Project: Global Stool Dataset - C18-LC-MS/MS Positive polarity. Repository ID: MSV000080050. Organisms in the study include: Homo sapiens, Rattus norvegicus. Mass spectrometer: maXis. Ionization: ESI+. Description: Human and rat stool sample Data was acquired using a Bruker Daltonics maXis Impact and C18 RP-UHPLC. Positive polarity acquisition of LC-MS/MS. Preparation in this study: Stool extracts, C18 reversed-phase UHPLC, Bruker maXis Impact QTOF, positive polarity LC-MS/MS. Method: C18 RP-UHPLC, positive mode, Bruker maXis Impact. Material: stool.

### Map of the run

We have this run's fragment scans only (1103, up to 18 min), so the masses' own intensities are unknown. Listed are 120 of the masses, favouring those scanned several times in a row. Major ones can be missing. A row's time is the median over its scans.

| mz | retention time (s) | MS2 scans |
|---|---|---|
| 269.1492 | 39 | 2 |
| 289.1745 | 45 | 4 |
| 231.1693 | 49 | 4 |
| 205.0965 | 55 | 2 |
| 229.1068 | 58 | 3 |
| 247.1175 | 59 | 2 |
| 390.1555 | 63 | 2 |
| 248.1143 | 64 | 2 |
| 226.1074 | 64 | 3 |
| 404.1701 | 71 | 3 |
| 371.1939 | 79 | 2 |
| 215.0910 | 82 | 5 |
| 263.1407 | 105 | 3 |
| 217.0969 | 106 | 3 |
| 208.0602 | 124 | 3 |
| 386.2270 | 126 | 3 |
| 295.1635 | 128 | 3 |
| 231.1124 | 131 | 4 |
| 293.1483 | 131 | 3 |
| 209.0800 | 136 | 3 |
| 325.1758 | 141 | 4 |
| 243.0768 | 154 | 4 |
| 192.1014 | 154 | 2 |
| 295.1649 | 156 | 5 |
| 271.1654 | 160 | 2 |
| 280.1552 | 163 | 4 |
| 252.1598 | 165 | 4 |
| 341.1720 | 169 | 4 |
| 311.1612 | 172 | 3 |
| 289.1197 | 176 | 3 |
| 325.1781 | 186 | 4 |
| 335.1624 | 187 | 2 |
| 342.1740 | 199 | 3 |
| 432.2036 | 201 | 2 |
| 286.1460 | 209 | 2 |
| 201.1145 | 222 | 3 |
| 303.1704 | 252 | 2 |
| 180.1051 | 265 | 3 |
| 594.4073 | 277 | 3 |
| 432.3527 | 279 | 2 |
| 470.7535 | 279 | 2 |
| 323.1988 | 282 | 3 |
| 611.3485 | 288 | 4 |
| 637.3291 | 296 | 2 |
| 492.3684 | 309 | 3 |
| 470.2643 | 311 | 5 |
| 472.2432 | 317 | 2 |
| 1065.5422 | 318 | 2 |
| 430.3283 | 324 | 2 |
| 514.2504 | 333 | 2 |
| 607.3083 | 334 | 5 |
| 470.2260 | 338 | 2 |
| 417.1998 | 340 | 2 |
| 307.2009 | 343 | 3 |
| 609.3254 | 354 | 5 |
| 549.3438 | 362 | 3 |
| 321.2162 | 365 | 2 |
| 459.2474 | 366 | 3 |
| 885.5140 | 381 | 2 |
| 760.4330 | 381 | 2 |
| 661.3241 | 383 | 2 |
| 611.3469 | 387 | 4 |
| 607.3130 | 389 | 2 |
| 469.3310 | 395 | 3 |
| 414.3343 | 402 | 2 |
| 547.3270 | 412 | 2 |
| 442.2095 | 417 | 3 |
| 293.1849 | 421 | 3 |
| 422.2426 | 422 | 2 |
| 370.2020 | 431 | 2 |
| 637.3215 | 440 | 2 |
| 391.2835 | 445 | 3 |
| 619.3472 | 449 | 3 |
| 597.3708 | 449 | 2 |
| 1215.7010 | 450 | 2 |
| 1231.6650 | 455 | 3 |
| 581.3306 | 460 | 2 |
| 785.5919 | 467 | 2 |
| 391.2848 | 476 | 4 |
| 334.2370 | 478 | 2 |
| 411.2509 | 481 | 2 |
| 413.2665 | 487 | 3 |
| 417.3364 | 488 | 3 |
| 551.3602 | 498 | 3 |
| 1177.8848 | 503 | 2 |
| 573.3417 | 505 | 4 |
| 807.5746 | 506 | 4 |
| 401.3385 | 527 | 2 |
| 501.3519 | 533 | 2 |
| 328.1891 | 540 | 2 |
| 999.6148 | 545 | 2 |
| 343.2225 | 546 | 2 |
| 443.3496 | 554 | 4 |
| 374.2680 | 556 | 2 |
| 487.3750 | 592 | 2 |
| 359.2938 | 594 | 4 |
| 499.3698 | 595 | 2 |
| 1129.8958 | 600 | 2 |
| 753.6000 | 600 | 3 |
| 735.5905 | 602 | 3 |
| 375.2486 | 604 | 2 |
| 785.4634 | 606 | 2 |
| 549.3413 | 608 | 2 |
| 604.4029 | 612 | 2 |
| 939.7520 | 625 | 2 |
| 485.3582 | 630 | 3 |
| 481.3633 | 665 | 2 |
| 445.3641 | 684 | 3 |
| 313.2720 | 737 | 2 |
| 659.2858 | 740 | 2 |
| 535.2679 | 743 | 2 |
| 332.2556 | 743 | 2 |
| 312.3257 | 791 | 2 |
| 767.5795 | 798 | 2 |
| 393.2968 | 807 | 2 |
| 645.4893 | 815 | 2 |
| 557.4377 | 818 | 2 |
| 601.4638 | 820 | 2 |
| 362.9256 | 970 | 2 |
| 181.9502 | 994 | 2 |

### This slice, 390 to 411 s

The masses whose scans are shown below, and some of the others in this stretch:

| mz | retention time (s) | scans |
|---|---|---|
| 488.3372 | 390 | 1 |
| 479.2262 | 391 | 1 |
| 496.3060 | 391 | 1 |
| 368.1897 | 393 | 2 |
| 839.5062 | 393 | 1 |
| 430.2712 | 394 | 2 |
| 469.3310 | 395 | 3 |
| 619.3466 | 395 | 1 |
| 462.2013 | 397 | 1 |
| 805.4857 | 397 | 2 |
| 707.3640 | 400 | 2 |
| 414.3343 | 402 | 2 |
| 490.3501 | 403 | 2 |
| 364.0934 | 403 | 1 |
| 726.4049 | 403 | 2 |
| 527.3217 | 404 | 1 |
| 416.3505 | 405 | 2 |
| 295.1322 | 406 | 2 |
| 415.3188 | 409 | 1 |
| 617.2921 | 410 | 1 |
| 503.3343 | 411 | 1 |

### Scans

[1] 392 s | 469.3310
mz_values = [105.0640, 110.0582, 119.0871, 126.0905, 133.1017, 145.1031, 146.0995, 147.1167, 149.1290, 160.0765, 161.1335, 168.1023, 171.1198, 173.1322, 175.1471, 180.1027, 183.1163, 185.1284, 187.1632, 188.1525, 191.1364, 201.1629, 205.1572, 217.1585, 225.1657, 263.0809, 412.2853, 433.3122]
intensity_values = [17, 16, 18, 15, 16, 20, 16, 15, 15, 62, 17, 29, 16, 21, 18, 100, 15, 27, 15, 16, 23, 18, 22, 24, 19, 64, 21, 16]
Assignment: Ion formula C30H45O4+; adduct and structure open. A better scan would help confirm this. Much of the strong signal is not assigned to this ion.

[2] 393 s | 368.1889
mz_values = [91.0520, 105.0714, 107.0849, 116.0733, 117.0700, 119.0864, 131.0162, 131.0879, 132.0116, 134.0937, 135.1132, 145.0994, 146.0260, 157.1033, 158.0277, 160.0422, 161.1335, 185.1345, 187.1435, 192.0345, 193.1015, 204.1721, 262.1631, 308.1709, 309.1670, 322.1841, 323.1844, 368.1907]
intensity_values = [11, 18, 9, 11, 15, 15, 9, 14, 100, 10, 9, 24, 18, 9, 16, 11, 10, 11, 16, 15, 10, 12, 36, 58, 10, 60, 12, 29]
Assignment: C19H30NO4S+; most likely C19H29NO4S as [M+H]+. No structure assigned. (p = 0.88).
Annotated peaks:
- m/z 91.0520 C7H7+
- m/z 105.0714 C5H13S+
- m/z 107.0849 C8H11+
- m/z 117.0700 C9H9+
- m/z 131.0162 C5H7O2S+
- m/z 131.0879 C7H15S+
- m/z 132.0116 C4H6NO2S+
- m/z 145.0994 C11H13+
- m/z 146.0260 C5H8NO2S+
- m/z 157.1033 C9H17S+
- m/z 158.0277 C6H8NO2S+
- m/z 160.0422 C6H10NO2S+
- m/z 185.1345 C11H21S+
- m/z 204.1721 C14H22N+
- m/z 262.1631 C16H24NS+
- m/z 322.1841 C18H28NO2S+ (loss of CH2O2)
- m/z 368.1907 C19H30NO4S+ (precursor)

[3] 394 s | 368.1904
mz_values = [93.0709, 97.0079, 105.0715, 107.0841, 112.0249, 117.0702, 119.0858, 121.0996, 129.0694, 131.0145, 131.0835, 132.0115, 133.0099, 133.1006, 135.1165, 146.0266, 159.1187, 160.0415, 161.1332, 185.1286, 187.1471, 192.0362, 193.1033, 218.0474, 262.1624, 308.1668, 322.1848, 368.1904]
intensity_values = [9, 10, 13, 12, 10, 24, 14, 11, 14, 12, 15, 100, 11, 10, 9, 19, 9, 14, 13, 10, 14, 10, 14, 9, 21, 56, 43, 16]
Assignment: C19H30NO4S+; most likely C19H29NO4S as [M+H]+. No structure assigned. A better scan would help confirm this. (p = 0.84).
Annotated peaks:
- m/z 93.0709 C7H9+
- m/z 105.0715 C5H13S+
- m/z 107.0841 C8H11+
- m/z 117.0702 C9H9+
- m/z 119.0858 C9H11+
- m/z 121.0996 C9H13+
- m/z 129.0694 C10H9+
- m/z 131.0145 C5H7O2S+
- m/z 131.0835 C10H11+
- m/z 132.0115 C4H6NO2S+
- m/z 133.0099 C8H5S+
- m/z 133.1006 C10H13+
- m/z 135.1165 C10H15+
- m/z 146.0266 C5H8NO2S+
- m/z 159.1187 C9H19S+
- m/z 160.0415 C6H10NO2S+
- m/z 187.1471 C14H19+
- m/z 193.1033 C12H17S+
- m/z 218.0474 C8H12NO4S+
- m/z 262.1624 C16H24NS+
- m/z 308.1668 C17H26NO2S+ (loss of C2H4O2)
- m/z 322.1848 C18H28NO2S+ (loss of CH2O2)
- m/z 368.1904 C19H30NO4S+ (precursor)

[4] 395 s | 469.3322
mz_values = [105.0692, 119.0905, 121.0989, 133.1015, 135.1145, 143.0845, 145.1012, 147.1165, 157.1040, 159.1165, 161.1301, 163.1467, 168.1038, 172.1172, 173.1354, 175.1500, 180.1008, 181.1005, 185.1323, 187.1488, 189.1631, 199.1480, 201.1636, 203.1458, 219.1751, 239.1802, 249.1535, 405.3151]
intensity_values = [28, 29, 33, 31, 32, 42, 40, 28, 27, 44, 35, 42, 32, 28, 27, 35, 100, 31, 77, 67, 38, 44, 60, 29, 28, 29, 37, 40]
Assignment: Best ion formula, uncertain: C30H45O4+. (p = 0.84).
Annotated peaks:
- m/z 105.0692 C8H9+
- m/z 121.0989 C9H13+
- m/z 133.1015 C10H13+
- m/z 135.1145 C10H15+
- m/z 143.0845 C11H11+
- m/z 145.1012 C11H13+
- m/z 147.1165 C11H15+
- m/z 159.1165 C12H15+
- m/z 161.1301 C12H17+
- m/z 163.1467 C12H19+
- m/z 181.1005 C14H13+
- m/z 185.1323 C14H17+
- m/z 187.1488 C14H19+
- m/z 189.1631 C14H21+
- m/z 199.1480 C15H19+
- m/z 201.1636 C15H21+
- m/z 219.1751 C15H23O+
- m/z 239.1802 C18H23+
- m/z 405.3151 C29H41O+ (loss of CH2O2 + H2O)

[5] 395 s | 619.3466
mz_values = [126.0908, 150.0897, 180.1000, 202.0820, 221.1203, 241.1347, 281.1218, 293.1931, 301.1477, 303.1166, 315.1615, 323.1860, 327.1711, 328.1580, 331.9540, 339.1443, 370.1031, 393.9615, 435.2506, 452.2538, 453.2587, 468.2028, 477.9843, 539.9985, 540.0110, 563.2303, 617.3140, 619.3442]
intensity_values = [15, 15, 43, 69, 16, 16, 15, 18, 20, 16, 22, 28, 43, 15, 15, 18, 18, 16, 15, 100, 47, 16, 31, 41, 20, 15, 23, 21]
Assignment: [M+Na]+ of C33H48N4O6; best candidate, uncertain: Stercobilinogen, CCC1C(=O)NC(Cc2[nH]c(Cc3[nH]c(CC4NC(=O)C(C)C4CC)c(C)c3CCC(=O)O)c(CCC(=O)O)c2C)C1C. (p = 0.51). Class: Tetrapyrroles and derivatives. This ion alone may not settle the call.
Annotated peaks:
- m/z 126.0908 C7H12NO+
- m/z 241.1347 C15H17N2O+
- m/z 468.2028 C23H31N3NaO6+
- m/z 619.3442 C33H48N4NaO6+ (precursor)

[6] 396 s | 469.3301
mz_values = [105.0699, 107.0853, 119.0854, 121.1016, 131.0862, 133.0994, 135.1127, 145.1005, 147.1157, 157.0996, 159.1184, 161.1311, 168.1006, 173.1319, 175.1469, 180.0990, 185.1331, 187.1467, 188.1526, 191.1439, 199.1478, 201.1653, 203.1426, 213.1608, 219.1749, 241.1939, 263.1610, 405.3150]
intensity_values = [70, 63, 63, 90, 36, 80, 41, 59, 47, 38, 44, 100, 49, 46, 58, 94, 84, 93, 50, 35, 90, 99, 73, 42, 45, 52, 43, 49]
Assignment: Ion formula C30H45O4+; adduct and structure open. (p = 0.96).
Annotated peaks:
- m/z 105.0699 C8H9+
- m/z 107.0853 C8H11+
- m/z 119.0854 C9H11+
- m/z 121.1016 C9H13+
- m/z 131.0862 C10H11+
- m/z 133.0994 C10H13+
- m/z 145.1005 C11H13+
- m/z 147.1157 C11H15+
- m/z 157.0996 C12H13+
- m/z 161.1311 C12H17+
- m/z 173.1319 C13H17+
- m/z 175.1469 C13H19+
- m/z 185.1331 C14H17+
- m/z 187.1467 C14H19+
- m/z 191.1439 C13H19O+
- m/z 199.1478 C15H19+
- m/z 203.1426 C14H19O+
- m/z 213.1608 C16H21+
- m/z 219.1749 C15H23O+
- m/z 241.1939 C18H25+
- m/z 263.1610 C16H23O3+
- m/z 405.3150 C29H41O+ (loss of CH2O2 + H2O)

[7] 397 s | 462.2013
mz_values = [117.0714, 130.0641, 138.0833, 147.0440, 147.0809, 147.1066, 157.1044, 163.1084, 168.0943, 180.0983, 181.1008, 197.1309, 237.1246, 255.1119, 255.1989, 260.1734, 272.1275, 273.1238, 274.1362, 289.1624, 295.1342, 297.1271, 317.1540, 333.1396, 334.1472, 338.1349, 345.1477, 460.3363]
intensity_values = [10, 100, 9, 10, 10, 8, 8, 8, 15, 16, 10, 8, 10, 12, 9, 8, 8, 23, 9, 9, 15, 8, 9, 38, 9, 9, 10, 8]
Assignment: Ion formula C26H28N3O5+; adduct and structure open. A better scan would help confirm this. (p = 0.93).
Annotated peaks:
- m/z 130.0641 C9H8N+
- m/z 147.0440 C9H7O2+
- m/z 147.0809 C10H11O+
- m/z 163.1084 C6H15N2O3+
- m/z 181.1008 C14H13+
- m/z 197.1309 C15H17+
- m/z 255.1119 C15H15N2O2+
- m/z 260.1734 C15H22N3O+
- m/z 272.1275 C16H18NO3+
- m/z 274.1362 C11H20N3O5+
- m/z 297.1271 C22H17O+
- m/z 317.1540 C22H21O2+
- m/z 338.1349 C20H20NO4+
- m/z 345.1477 C23H21O3+

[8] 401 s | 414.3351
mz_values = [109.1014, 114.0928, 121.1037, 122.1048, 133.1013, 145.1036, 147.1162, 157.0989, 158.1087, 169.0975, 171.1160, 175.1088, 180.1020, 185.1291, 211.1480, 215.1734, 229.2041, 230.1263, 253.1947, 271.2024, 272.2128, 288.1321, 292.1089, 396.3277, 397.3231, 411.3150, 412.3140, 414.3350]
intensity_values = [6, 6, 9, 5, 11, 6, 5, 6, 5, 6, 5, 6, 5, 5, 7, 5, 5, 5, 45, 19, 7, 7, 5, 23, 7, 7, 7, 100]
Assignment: Tentatively Solasodine, CC1CCC2(NC1)OC1CC3C4CC=C5CC(O)CCC5(C)C4CCC3(C)C1C2C or a related isomer (C27H43NO2, [M+H]+). (p = 0.56). Class: Steroids and steroid derivatives.
Chance of each structure for C27H43NO2 [M+H]+:
- Solasodine, CC1CCC2(NC1)OC1CC3C4CC=C5CC(O)CCC5(C)C4CCC3(C)C1C2C (0.26)
- CC1CCNC2(C1)OC1CC3C4CC=C5CC(O)CCC5(C)C4CCC3(C)C1C2C (0.10)
- CC1CCC2(NC1)OC1CC3C4CC=C5CC(O)CCC5(C)C4CCC3C1(C)C2C (0.05)
- CC1CCC2(NC1)OC1CC3C4C=CC5CC(O)CCC5(C)C4CCC3(C)C1C2C (0.04)
- other (0.55)
Annotated peaks:
- m/z 109.1014 C8H13+
- m/z 133.1013 C10H13+
- m/z 147.1162 C11H15+
- m/z 157.0989 C12H13+
- m/z 171.1160 C13H15+
- m/z 175.1088 C12H15O+
- m/z 211.1480 C16H19+
- m/z 253.1947 C19H25+
- m/z 271.2024 C19H27O+
- m/z 396.3277 C27H42NO+ (loss of H2O)
- m/z 414.3350 C27H44NO2+ (precursor)

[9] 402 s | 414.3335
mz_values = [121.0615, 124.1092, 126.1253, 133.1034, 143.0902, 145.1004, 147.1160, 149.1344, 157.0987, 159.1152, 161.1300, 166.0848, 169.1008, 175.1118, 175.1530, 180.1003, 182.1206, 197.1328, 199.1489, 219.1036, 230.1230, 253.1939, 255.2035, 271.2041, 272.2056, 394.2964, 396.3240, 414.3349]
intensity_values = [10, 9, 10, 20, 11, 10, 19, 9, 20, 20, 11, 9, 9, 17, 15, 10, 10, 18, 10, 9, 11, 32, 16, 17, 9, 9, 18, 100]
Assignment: Ion formula C27H44NO2+; adduct and structure open. (p = 0.98). Class: Steroids and steroid derivatives.
Chance of each structure for C27H43NO2 [M+H]+:
- Solasodine, CC1CCC2(NC1)OC1CC3C4CC=C5CC(O)CCC5(C)C4CCC3(C)C1C2C (0.26)
- CC1CCC2(OC1)OC1CC3C4CC=C5CC(N)CCC5(C)C4CCC3(C)C1C2C (0.06)
- Rubijervine, CC1CCC2C(C)C3C(CC4C5CC=C6CC(O)CCC6(C)C5CC(O)C43C)N2C1 (0.06)
- CC1CCNC2(C1)OC1CC3C4CC=C5CC(O)CCC5(C)C4CCC3(C)C1C2C (0.05)
- other (0.57)
Annotated peaks:
- m/z 126.1253 C8H16N+
- m/z 145.1004 C11H13+
- m/z 147.1160 C11H15+
- m/z 157.0987 C12H13+
- m/z 159.1152 C12H15+
- m/z 161.1300 C12H17+
- m/z 166.0848 C9H12NO2+
- m/z 169.1008 C13H13+
- m/z 175.1118 C12H15O+
- m/z 197.1328 C15H17+
- m/z 199.1489 C15H19+
- m/z 253.1939 C19H25+
- m/z 271.2041 C19H27O+
- m/z 396.3240 C27H42NO+ (loss of H2O)
- m/z 414.3349 C27H44NO2+ (precursor)

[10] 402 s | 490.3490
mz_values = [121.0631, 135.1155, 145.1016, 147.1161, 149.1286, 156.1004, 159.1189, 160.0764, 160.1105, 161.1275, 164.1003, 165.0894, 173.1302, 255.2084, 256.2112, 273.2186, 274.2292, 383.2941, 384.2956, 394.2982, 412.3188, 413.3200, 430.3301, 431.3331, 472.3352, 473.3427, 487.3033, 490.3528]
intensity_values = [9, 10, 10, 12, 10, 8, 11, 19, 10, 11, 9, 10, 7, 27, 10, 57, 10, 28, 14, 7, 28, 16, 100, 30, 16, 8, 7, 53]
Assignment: Ion formula C29H48NO5+; adduct and structure open. A better scan would help confirm this. (p = 0.91).
Chance of each structure for C29H47NO5 [M+H]+:
- CC(=O)OC1CC2C3CCC4C(=O)C(O)CCC4(C)C3CCC2(C)C1C(C)C1NCC(C)CC1O (0.09)
- CC(=O)OC1CC(CO)CNC12OC1CC3C4CCC5CC(O)CCC5(C)C4CCC3(C)C1C2C (in silico) (0.04)
- other (0.87)
Annotated peaks:
- m/z 121.0631 C8H9O+
- m/z 135.1155 C10H15+
- m/z 145.1016 C11H13+
- m/z 147.1161 C11H15+
- m/z 156.1004 C8H14NO2+
- m/z 160.0764 C10H10NO+
- m/z 160.1105 C11H14N+
- m/z 165.0894 C10H13O2+
- m/z 173.1302 C13H17+
- m/z 255.2084 C19H27+
- m/z 273.2186 C19H29O+
- m/z 383.2941 C26H39O2+
- m/z 412.3188 C27H42NO2+ (loss of C2H6O3)
- m/z 413.3200 C24H45O5+ (loss of C5H3N)
- m/z 430.3301 C27H44NO3+ (loss of C2H4O2)
- m/z 472.3352 C29H46NO4+ (loss of H2O)
- m/z 490.3528 C29H48NO5+ (precursor)

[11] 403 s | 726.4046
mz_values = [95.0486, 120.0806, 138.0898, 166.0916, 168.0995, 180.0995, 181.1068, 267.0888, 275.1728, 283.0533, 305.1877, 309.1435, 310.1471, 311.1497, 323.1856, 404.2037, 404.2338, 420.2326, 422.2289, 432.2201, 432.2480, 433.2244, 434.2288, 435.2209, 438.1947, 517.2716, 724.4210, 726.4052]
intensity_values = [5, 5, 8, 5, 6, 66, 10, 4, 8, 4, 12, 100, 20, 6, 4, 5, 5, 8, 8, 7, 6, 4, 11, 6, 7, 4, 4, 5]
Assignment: Ranked ion formulas (unconfirmed): C37H60NO13+, score 0.17.

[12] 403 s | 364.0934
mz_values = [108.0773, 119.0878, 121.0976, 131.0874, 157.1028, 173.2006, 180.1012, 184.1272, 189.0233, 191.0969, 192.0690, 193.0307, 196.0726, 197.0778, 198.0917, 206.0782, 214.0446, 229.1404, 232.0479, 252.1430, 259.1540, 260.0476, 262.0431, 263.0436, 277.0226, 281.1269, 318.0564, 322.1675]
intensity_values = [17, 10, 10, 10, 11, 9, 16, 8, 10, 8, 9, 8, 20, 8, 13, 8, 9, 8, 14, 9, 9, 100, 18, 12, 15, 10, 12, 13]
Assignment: C18H19ClNO5+; most likely C18H18ClNO5 as [M+H]+. No structure assigned. (p = 0.74).
Chance of each structure for C18H18ClNO5 [M+H]+:
- CCOC(=O)c1c(-c2ccccc2Cl)cc(C)nc1COCC(=O)O (0.39)
- CCCOC(=O)OC1=C(C)NC2=C(C(=O)OC2)C1c1cccc(Cl)c1 (0.08)
- CCCOC(=O)OC1=C(C)NC2=C(C(=O)OC2)C1c1ccccc1Cl (0.06)
- other (0.47)
Annotated peaks:
- m/z 198.0917 C13H12NO+
- m/z 206.0782 C11H12NO3+
- m/z 214.0446 C6H13ClNO5+
- m/z 260.0476 C14H11ClNO2+
- m/z 262.0431 C17H9ClN+
- m/z 263.0436 C14H12ClO3+
- m/z 277.0226 C14H10ClO4+ (loss of C4H9NO)

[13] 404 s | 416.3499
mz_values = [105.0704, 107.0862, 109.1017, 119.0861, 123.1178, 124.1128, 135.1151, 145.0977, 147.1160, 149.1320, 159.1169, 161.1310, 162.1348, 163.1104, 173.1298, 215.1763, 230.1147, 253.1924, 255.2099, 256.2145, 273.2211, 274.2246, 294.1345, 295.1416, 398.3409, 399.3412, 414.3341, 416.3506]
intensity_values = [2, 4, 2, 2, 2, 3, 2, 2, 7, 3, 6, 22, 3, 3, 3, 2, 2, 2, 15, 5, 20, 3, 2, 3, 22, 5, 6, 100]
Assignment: C27H45NO2, [M+H]+: Tomatidine or an isomer (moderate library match). CC1CCC2(NC1)OC1CC3C4CCC5CC(O)CCC5(C)C4CCC3(C)C1C2C. Class: Lipids and lipid-like molecules / Steroids and steroid derivatives.
Annotated peaks:
- m/z 107.0862 C8H11+
- m/z 124.1128 C8H14N+
- m/z 135.1151 C10H15+
- m/z 147.1160 C11H15+
- m/z 159.1169 C12H15+
- m/z 161.1310 C12H17+
- m/z 255.2099 C19H27+
- m/z 273.2211 C19H29O+
- m/z 398.3409 C27H44NO+ (loss of H2O)
- m/z 416.3506 C27H46NO2+ (precursor)

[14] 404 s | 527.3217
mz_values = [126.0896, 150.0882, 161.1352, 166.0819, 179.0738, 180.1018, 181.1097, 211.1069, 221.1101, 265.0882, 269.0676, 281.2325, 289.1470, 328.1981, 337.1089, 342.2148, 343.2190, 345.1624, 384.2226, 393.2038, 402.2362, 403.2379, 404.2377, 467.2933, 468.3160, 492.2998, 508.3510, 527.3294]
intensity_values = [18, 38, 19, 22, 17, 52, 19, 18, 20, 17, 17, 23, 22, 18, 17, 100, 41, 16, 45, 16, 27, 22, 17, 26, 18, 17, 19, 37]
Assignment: Best ion formula, uncertain: C29H43N4O5+. A better scan would help confirm this. (p = 0.71).
Annotated peaks:
- m/z 126.0896 C7H12NO+
- m/z 166.0819 C4H12N3O4+
- m/z 211.1069 C10H15N2O3+
- m/z 221.1101 C8H17N2O5+
- m/z 281.2325 C15H29N4O+
- m/z 289.1470 C11H21N4O5+
- m/z 328.1981 C19H26N3O2+
- m/z 342.2148 C20H28N3O2+
- m/z 384.2226 C22H30N3O3+
- m/z 393.2038 C25H29O4+
- m/z 403.2379 C26H31N2O2+
- m/z 404.2377 C23H34NO5+
- m/z 467.2933 C28H39N2O4+ (loss of CH4N2O)
- m/z 468.3160 C28H42N3O3+ (loss of CHNO2)

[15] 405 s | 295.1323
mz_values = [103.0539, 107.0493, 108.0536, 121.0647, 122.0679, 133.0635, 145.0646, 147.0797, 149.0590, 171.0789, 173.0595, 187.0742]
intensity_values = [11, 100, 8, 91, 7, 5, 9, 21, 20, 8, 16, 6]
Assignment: C19H19O3+; most likely C19H18O3 as [M+H]+. No structure assigned. (p = 0.73).
Annotated peaks:
- m/z 103.0539 C8H7+
- m/z 107.0493 C7H7O+
- m/z 121.0647 C8H9O+
- m/z 133.0635 C9H9O+
- m/z 145.0646 C10H9O+
- m/z 147.0797 C10H11O+
- m/z 149.0590 C9H9O2+
- m/z 171.0789 C12H11O+
- m/z 173.0595 C11H9O2+
- m/z 187.0742 C12H11O2+

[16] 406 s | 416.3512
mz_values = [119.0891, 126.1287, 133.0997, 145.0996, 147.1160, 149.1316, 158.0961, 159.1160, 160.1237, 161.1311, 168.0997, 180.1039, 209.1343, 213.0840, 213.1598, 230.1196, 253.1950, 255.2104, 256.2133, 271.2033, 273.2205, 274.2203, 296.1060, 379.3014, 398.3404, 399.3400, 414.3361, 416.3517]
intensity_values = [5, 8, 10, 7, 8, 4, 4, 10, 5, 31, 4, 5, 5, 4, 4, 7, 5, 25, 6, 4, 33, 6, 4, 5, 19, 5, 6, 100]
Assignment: [M+H]+ of C27H45NO2; best candidate, uncertain: Tomatidine, CC1CCC2(NC1)OC1CC3C4CCC5CC(O)CCC5(C)C4CCC3(C)C1C2C. (p = 0.56). Class: Steroids and steroid derivatives.
Chance of each structure for C27H45NO2 [M+H]+:
- Tomatidine, CC1CCC2(NC1)OC1CC3C4CCC5CC(O)CCC5(C)C4CCC3(C)C1C2C (0.56)
- C=C(CN)CCC1OC2CC3C4CCC5CC(O)CCC5(C)C4CCC3(C)C2C1C (0.06)
- other (0.38)
Annotated peaks:
- m/z 126.1287 C8H16N+
- m/z 133.0997 C10H13+
- m/z 145.0996 C11H13+
- m/z 147.1160 C11H15+
- m/z 149.1316 C11H17+
- m/z 158.0961 C11H12N+
- m/z 159.1160 C12H15+
- m/z 161.1311 C12H17+
- m/z 168.0997 C9H14NO2+
- m/z 255.2104 C19H27+
- m/z 271.2033 C19H27O+
- m/z 273.2205 C19H29O+
- m/z 398.3404 C27H44NO+ (loss of H2O)
- m/z 416.3517 C27H46NO2+ (precursor)

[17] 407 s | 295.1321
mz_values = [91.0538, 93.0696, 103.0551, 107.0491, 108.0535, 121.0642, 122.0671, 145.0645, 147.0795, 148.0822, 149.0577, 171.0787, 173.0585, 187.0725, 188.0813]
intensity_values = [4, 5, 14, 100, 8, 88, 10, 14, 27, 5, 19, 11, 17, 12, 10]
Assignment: C19H19O3+; most likely C19H18O3 as [M+H]+. No structure assigned. (p = 0.73).
Annotated peaks:
- m/z 91.0538 C7H7+
- m/z 93.0696 C7H9+
- m/z 103.0551 C8H7+
- m/z 107.0491 C7H7O+
- m/z 121.0642 C8H9O+
- m/z 145.0645 C10H9O+
- m/z 147.0795 C10H11O+
- m/z 149.0577 C9H9O2+
- m/z 171.0787 C12H11O+
- m/z 173.0585 C11H9O2+
- m/z 187.0725 C12H11O2+

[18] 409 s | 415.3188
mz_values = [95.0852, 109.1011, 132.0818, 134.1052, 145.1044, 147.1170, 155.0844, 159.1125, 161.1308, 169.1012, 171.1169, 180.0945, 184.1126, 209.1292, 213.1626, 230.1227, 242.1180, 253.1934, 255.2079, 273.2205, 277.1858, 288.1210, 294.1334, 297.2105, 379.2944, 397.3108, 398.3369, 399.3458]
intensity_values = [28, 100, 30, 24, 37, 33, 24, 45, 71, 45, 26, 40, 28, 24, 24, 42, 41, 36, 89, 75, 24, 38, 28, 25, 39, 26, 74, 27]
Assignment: Best ion formula, uncertain: C27H43O3+. (p = 0.89).
Chance of each structure for C27H42O3 [M+H]+:
- 16-Dehydroepicalcitriol, C=C1C(=CC=C2CCCC3(C)C(C(C)CCCC(C)(C)O)=CCC23)CC(O)CC1O (0.14)
- CC1=COC2(CC1)OC1CC3C4CCC5CC(O)CCC5(C)C4CCC3(C)C1C2C (0.05)
- CC1COC2(CC1=O)OC1CC3C4CCC5CCCCC5(C)C4CCC3(C)C1C2C (0.04)
- other (0.77)
Annotated peaks:
- m/z 95.0852 C7H11+
- m/z 109.1011 C8H13+
- m/z 147.1170 C11H15+
- m/z 155.0844 C12H11+
- m/z 161.1308 C12H17+
- m/z 169.1012 C13H13+
- m/z 171.1169 C13H15+
- m/z 209.1292 C16H17+
- m/z 213.1626 C16H21+
- m/z 253.1934 C19H25+
- m/z 255.2079 C19H27+
- m/z 273.2205 C19H29O+
- m/z 379.2944 C27H39O+ (loss of 2 H2O)
- m/z 397.3108 C27H41O2+ (loss of H2O)

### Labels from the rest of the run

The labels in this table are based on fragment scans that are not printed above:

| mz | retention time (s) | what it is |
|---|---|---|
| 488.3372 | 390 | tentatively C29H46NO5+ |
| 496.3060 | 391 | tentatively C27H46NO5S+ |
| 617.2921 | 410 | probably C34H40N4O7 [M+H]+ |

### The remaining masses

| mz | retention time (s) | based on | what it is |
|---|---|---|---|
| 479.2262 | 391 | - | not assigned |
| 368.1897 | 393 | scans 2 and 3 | probably C19H29NO4S [M+H]+ |
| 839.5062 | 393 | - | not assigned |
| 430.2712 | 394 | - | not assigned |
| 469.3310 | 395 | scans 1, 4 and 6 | probably C30H45O4+ (the spectrum may be mixed) |
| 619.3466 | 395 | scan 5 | tentatively Stercobilinogen, C33H48N4O6 [M+Na]+ |
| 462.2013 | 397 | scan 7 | probably C26H28N3O5+ |
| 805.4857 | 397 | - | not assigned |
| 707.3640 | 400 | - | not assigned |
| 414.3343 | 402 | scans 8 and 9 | tentatively Solasodine or an isomer, C27H43NO2 [M+H]+ |
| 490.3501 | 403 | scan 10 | probably C29H48NO5+ |
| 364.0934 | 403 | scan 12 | probably C18H18ClNO5 [M+H]+ |
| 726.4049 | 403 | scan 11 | not assigned |
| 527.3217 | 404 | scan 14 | tentatively C29H43N4O5+ |
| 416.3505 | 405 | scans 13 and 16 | tentatively Tomatidine or an isomer, C27H45NO2 [M+H]+ |
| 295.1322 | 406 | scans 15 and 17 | probably C19H18O3 [M+H]+ |
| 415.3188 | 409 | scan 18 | tentatively C27H43O3+ |
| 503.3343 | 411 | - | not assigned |